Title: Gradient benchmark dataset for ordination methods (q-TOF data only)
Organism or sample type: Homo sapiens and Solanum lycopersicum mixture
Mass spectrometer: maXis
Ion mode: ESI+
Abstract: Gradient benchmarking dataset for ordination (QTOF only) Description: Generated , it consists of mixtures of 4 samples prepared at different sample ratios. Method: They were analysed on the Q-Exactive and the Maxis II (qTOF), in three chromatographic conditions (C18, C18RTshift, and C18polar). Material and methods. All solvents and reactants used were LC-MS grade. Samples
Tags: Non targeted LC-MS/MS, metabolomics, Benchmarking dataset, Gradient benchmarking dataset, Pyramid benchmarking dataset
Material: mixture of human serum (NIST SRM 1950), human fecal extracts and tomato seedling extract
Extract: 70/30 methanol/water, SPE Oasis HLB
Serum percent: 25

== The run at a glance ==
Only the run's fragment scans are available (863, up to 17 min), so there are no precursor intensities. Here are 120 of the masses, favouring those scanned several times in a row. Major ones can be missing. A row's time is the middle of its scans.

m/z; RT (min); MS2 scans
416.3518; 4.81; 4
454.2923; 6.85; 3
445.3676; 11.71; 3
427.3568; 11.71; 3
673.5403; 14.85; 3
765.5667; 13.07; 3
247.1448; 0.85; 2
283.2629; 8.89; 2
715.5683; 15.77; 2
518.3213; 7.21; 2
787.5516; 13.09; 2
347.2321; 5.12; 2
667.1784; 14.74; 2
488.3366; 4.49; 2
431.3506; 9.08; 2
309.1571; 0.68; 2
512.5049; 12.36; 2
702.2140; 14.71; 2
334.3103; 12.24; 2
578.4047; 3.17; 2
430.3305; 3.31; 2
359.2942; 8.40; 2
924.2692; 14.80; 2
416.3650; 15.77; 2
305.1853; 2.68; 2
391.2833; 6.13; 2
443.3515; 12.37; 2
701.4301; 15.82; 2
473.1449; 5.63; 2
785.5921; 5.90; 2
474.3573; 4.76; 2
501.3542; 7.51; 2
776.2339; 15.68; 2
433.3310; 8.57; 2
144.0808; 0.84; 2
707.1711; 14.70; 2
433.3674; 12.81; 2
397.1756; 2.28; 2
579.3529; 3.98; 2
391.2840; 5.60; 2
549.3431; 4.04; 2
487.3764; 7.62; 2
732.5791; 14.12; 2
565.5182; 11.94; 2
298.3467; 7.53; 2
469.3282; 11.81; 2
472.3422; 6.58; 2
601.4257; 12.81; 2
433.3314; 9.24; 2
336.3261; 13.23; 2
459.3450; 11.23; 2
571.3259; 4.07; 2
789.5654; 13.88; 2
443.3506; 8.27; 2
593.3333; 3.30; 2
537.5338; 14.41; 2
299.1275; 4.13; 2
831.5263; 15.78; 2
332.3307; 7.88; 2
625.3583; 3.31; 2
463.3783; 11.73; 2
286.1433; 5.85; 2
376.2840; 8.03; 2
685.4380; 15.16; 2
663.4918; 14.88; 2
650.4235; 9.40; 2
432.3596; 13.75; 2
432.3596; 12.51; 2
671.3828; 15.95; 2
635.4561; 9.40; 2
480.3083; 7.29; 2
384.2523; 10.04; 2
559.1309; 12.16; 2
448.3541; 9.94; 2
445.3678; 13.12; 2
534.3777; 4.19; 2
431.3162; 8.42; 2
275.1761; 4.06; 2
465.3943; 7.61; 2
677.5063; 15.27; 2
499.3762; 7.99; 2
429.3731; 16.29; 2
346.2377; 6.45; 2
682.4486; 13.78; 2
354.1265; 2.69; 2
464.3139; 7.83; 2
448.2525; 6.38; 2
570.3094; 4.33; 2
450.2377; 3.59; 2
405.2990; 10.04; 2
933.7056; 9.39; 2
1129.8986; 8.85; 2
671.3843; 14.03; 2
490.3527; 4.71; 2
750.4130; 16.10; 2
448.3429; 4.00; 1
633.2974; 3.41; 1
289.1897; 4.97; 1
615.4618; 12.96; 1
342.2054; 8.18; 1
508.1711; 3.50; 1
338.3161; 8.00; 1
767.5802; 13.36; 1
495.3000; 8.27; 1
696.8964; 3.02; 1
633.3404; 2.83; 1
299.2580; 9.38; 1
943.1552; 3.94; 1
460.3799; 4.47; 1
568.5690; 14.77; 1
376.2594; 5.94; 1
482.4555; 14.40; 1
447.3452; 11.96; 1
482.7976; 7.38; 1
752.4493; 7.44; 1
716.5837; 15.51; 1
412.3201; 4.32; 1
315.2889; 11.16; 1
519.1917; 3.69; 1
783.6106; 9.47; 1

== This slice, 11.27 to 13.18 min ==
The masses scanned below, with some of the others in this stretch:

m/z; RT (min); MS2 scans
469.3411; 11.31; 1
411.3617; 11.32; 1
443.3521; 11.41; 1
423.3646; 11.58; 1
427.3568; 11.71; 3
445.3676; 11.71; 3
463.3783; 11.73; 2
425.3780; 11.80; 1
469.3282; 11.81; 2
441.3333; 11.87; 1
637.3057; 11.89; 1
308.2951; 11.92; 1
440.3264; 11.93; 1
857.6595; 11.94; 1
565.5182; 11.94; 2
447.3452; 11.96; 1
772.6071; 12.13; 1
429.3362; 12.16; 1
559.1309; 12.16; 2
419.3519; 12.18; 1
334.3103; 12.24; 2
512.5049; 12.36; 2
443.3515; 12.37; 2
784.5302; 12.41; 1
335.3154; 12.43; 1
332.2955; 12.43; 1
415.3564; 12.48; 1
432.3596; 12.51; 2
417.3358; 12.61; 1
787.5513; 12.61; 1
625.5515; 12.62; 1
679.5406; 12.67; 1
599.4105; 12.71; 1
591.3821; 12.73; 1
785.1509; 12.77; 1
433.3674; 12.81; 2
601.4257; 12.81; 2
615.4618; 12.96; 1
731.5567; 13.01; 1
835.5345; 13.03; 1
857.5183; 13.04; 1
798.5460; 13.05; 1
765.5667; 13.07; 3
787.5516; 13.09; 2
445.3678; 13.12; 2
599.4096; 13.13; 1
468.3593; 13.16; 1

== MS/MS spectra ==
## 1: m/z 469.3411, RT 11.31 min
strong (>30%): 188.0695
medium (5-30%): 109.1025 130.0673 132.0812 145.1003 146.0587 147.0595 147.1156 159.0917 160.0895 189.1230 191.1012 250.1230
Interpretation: The ion is C29H45N2O3+. Class: Carboxylic acids and derivatives.
Peaks: 132.0812 = C9H10N+; 145.1003 = C11H13+; 147.1156 = C11H15+; 159.0917 = C10H11N2+; 188.0695 = C11H10NO2+; 189.1230 = C8H17N2O3+; 250.1230 = C17H16NO+

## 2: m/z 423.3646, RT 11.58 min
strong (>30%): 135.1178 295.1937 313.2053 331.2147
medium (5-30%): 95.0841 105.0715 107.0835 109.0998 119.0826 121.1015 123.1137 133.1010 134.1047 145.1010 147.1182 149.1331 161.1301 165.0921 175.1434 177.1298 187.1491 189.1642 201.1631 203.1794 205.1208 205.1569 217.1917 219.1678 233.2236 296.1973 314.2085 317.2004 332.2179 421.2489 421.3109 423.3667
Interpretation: Low-mass fragments fit 149.1331 C11H17+, 145.1010 C11H13+, 133.1010 C10H13+, 121.1015 C9H13+.

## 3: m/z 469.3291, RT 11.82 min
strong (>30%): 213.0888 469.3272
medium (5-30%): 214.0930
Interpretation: The ion is C28H46NaO4+. Another ion of the same compound would help confirm this.
Peaks: 213.0888 = C12H14NaO2+; 469.3272 = precursor

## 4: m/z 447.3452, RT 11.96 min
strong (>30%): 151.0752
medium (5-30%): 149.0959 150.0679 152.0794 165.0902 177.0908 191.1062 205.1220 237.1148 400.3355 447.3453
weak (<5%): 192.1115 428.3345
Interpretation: The ion is C28H47O4+. Class: Prenol lipids.
Peaks: 149.0959 = C10H13O+; 151.0752 = C9H11O2+; 165.0902 = C10H13O2+; 177.0908 = C11H13O2+; 191.1062 = C12H15O2+; 205.1220 = C13H17O2+; 447.3453 = precursor

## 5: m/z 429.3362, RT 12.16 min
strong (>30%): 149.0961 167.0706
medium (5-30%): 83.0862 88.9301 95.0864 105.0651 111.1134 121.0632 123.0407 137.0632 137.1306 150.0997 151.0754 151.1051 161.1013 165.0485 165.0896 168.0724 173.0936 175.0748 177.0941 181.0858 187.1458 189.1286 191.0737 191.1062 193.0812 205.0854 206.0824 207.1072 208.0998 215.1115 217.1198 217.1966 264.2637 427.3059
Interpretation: The ion is C28H45O3+.
Peaks: 83.0862 = C6H11+; 95.0864 = C7H11+; 149.0961 = C10H13O+; 151.0754 = C9H11O2+; 167.0706 = C9H11O3+; 175.0748 = C11H11O2+; 181.0858 = C10H13O3+; 191.1062 = C12H15O2+; 205.0854 = C12H13O3+

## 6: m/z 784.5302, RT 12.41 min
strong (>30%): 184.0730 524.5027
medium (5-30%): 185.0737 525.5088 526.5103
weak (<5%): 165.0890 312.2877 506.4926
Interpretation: C39H79NO12P+; most likely C39H78NO12P as [M+H]+. No structure assigned. Class: Sphingolipids.
Peaks: 184.0730 = C5H15NO4P+; 312.2877 = C19H38NO2+; 506.4926 = C33H64NO2+; 524.5027 = C33H66NO3+

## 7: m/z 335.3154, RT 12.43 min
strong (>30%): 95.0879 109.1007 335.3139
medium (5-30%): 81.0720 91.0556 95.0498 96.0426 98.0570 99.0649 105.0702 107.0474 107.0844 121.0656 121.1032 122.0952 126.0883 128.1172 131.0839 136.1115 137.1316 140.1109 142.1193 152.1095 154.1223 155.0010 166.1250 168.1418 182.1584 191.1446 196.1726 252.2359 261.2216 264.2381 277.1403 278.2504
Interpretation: Low-mass fragments fit 136.1115 C9H14N+, 128.1172 C6H14N3+, 109.1007 C8H13+, 105.0702 C8H9+, 95.0498 C6H7O+.

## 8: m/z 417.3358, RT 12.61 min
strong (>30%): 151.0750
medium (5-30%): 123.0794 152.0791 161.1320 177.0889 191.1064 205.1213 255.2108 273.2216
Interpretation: [M+H]+ of C27H44O3; a weak lead is Tigogenin, CC1CCC2(OC1)OC1CC3C4CCC5CC(O)CCC5(C)C4CCC3(C)C1C2C or something close to it. This scan alone may not settle the call.
Peaks: 123.0794 = C8H11O+; 151.0750 = C9H11O2+; 161.1320 = C12H17+; 191.1064 = C12H15O2+; 205.1213 = C13H17O2+; 255.2108 = C19H27+; 273.2216 = C19H29O+
Possible structures for C27H44O3 [M+H]+ (probability): Tigogenin, CC1CCC2(OC1)OC1CC3C4CCC5CC(O)CCC5(C)C4CCC3(C)C1C2C, p=31%; CC1CCC2(OC1)OC1CC3C4CCC5CCC(O)CC5(C)C4CCC3(C)C1C2C, p=17%; CC1CCC2(OC1)OC1CC3C4CCC5CCCCC5(C)C4CC(O)C3(C)C1C2C, p=6%; CC1=C(CCC(C)CO)OC2CC3C4CCC5CC(O)CCC5(C)C4CCC3(C)C12, p=4%; other, p=42%

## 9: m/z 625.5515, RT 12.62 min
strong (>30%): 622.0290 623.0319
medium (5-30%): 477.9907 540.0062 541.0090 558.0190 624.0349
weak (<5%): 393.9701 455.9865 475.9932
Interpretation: The ion is C37H73N2O5+. Some main peaks are unassigned, so the spectrum may be mixed.

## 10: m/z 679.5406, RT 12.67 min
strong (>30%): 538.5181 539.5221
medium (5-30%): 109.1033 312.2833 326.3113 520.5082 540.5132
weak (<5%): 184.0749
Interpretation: C36H76N2O7P+; most likely C36H75N2O7P as [M+H]+. No structure assigned. Class: Organic phosphoric acids and derivatives.
Peaks: 184.0749 = C12H10NO+; 520.5082 = C34H66NO2+; 538.5181 = C34H68NO3+

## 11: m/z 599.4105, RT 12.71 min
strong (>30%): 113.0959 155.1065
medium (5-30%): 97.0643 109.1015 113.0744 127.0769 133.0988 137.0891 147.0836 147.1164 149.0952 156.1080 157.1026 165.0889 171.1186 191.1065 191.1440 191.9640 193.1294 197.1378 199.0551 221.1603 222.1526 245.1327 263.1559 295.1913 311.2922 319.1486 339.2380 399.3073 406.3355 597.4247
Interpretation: Low-mass fragments fit 147.1164 C11H15+, 109.1015 C8H13+.

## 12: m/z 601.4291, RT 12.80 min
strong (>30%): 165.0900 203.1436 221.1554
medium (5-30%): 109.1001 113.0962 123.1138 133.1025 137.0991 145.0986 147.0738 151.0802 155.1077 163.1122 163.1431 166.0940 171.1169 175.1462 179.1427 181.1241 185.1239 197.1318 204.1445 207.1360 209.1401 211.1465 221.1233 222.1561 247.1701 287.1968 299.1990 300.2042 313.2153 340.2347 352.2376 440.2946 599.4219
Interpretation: Low-mass fragments fit 171.1169 C13H15+, 163.1431 C7H19N2O2+, 163.1122 C11H15O+, 113.0962 C7H13O+.

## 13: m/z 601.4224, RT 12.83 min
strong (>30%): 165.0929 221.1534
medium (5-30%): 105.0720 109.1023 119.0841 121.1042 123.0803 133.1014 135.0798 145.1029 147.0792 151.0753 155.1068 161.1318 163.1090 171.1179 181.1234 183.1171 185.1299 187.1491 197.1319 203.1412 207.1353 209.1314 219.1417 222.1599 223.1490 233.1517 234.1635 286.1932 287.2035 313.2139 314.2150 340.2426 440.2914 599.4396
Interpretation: Best ion formula, uncertain: C40H57O4+. This scan alone may not settle the call.
Peaks: 123.0803 = C8H11O+; 133.1014 = C10H13+; 135.0798 = C9H11O+; 151.0753 = C9H11O2+; 155.1068 = C9H15O2+; 161.1318 = C12H17+; 183.1171 = C14H15+; 197.1319 = C15H17+; 209.1314 = C16H17+; 221.1534 = C14H21O2+; 222.1599 = C14H22O2+•; 223.1490 = C17H19+; 313.2139 = C21H29O2+; 440.2914 = C28H40O4+•

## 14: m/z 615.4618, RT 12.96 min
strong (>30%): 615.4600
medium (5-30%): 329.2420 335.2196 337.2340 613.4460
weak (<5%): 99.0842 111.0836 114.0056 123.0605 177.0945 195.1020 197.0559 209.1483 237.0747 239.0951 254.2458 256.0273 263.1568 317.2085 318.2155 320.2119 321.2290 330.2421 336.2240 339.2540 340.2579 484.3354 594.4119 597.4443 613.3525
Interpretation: Best ion formula, uncertain: C36H64NaO6+. This scan alone may not settle the call.

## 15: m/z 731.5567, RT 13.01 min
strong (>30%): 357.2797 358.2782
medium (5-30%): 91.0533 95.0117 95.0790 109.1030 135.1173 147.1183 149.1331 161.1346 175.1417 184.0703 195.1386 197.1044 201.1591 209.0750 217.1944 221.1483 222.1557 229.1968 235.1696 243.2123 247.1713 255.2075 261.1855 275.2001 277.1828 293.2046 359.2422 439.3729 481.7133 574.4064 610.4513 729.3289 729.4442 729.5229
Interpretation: [M+H]+ of C48H74O5; a weak lead is CCC=CCC=CCC=CCC=CCC=CCC=CCCCCC(=O)OC1CCC2(C)C(CCC3C2CC(O)C2(C)C(C(C)CCC(=O)O)CCC32)C1 or something close to it. This scan alone may not settle the call.
Peaks: 91.0533 = C7H7+; 95.0117 = C5H3O2+; 135.1173 = C10H15+; 149.1331 = C11H17+; 195.1386 = C12H19O2+; 217.1944 = C16H25+; 235.1696 = C15H23O2+; 261.1855 = C17H25O2+; 275.2001 = C18H27O2+; 357.2797 = C24H37O2+

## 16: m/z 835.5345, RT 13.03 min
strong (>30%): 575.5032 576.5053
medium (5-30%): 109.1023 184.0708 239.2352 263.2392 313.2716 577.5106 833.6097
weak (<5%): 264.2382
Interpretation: C43H80O13P+; most likely C43H79O13P as [M+H]+. No structure assigned. Class: Glycerophospholipids.
Peaks: 239.2352 = C16H31O+; 313.2716 = C19H37O3+; 575.5032 = C37H67O4+

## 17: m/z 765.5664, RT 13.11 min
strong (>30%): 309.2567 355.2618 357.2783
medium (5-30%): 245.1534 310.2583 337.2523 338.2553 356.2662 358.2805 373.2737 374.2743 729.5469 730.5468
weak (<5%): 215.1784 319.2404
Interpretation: Best ion formula, uncertain: C48H77O7+.
Peaks: 215.1784 = C16H23+; 245.1534 = C16H21O2+; 309.2567 = C23H33+; 319.2404 = C24H31+; 337.2523 = C24H33O+; 355.2618 = C24H35O2+; 357.2783 = C24H37O2+; 373.2737 = C24H37O3+; 729.5469 = C48H73O5+ loss of 2 H2O
Possible structures for C48H76O7 [M+H]+ (probability): CC(CCC(=O)OC1CCC2(C)C(CCC3C2CC(O)C2(C)C(C(C)CCC(=O)O)CCC32)C1)C1CCC2C3CCC4CC(O)CCC4(C)C3CC(=O)C12C, p=17%; other, p=83%

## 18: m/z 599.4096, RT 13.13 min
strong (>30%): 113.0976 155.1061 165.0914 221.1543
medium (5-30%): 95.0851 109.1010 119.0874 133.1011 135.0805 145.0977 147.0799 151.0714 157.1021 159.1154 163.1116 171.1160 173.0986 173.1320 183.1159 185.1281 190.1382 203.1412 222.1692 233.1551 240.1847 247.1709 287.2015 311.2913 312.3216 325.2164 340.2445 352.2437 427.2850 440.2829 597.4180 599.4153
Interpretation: Best ion formula, uncertain: C40H55O4+. Class: Prenol lipids.
Peaks: 95.0851 = C7H11+; 109.1010 = C8H13+; 133.1011 = C10H13+; 135.0805 = C9H11O+; 147.0799 = C10H11O+; 155.1061 = C9H15O2+; 163.1116 = C11H15O+; 165.0914 = C10H13O2+; 171.1160 = C13H15+; 173.1320 = C13H17+; 183.1159 = C14H15+; 221.1543 = C14H21O2+; 287.2015 = C19H27O2+; 325.2164 = C22H29O2+; 427.2850 = C27H39O4+; 599.4153 = precursor

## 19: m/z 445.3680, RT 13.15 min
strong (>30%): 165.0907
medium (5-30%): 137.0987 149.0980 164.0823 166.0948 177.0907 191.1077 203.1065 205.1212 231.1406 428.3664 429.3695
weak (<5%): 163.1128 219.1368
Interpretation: C29H49O3+; most likely C29H48O3 as [M+H]+. No structure assigned. Class: Prenol lipids.
Peaks: 164.0823 = C10H12O2+•; 165.0907 = C10H13O2+; 177.0907 = C11H13O2+; 203.1065 = C13H15O2+; 205.1212 = C13H17O2+; 219.1368 = C14H19O2+; 428.3664 = C29H48O2+•
Possible structures for C29H48O3 [M+H]+ (probability): Cc1c(C)c2c(c(C)c1O)CC(=O)C(C)(CCCC(C)CCCC(C)CCCC(C)C)O2, p=17%; Cc1c(C)c2c(c(C)c1O)CCC(C)(CCCC(C)CCCC(C)CCCC1(C)CO1)O2 (in silico), p=6%; other, p=77%

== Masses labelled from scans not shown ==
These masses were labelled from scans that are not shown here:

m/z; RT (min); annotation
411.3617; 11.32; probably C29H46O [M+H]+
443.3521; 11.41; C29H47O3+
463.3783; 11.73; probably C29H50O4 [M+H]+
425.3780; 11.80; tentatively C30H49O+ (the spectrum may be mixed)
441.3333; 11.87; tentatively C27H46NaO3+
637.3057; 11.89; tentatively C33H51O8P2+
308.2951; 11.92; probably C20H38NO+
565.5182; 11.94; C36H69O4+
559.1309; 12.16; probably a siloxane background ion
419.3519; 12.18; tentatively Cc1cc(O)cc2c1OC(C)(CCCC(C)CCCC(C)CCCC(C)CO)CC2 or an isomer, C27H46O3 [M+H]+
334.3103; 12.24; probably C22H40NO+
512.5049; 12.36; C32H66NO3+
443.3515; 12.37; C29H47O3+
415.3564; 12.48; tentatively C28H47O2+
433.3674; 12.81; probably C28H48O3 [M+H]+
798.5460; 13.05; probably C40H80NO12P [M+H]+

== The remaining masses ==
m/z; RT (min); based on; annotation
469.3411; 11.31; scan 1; C29H45N2O3+
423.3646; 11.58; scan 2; unlabelled
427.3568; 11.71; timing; probably [M+H-2H2O]+ of the molecule that gives 463.3783 (C29H50O4)
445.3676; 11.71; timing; probably [M+H-H2O]+ of the molecule that gives 463.3783 (C29H50O4)
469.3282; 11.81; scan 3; probably C28H46NaO4+
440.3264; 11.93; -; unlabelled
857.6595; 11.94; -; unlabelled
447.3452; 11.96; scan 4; C28H47O4+
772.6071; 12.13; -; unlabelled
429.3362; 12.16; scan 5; C28H45O3+
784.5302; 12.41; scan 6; probably C39H78NO12P [M+H]+
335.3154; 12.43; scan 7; unlabelled
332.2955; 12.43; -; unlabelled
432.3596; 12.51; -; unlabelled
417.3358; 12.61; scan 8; tentatively Tigogenin or an isomer, C27H44O3 [M+H]+
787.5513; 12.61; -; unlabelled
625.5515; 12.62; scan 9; probably C37H73N2O5+ (the spectrum may be mixed)
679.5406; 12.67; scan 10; probably C36H75N2O7P [M+H]+
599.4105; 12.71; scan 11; unlabelled
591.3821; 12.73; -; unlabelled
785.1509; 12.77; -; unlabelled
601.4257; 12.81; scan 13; tentatively C40H57O4+
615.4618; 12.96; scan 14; tentatively C36H64NaO6+
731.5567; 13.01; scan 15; tentatively CCC=CCC=CCC=CCC=CCC=CCC=CCCCCC(=O)OC1CCC2(C)C(CCC3C2CC(O)C2(C)C(C(C)CCC(=O)O)CCC32)C1 or an isomer, C48H74O5 [M+H]+
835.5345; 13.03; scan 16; probably C43H79O13P [M+H]+
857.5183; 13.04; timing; probably [M+Na]+ of the molecule that gives 835.5345 (C43H79O13P)
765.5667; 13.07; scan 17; tentatively C48H77O7+
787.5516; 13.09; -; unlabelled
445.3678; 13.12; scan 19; probably C29H48O3 [M+H]+
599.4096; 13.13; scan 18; tentatively C40H55O4+
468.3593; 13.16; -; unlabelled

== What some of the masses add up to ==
- At 11.73 min, 3 masses probably come from one molecule, C29H50O4: 463.3783 [M+H]+, 445.3676 [M+H-H2O]+ and 427.3568 [M+H-2H2O]+.
- At 13.03 min, 2 masses probably come from one molecule, C43H79O13P: 835.5345 [M+H]+ and 857.5183 [M+Na]+.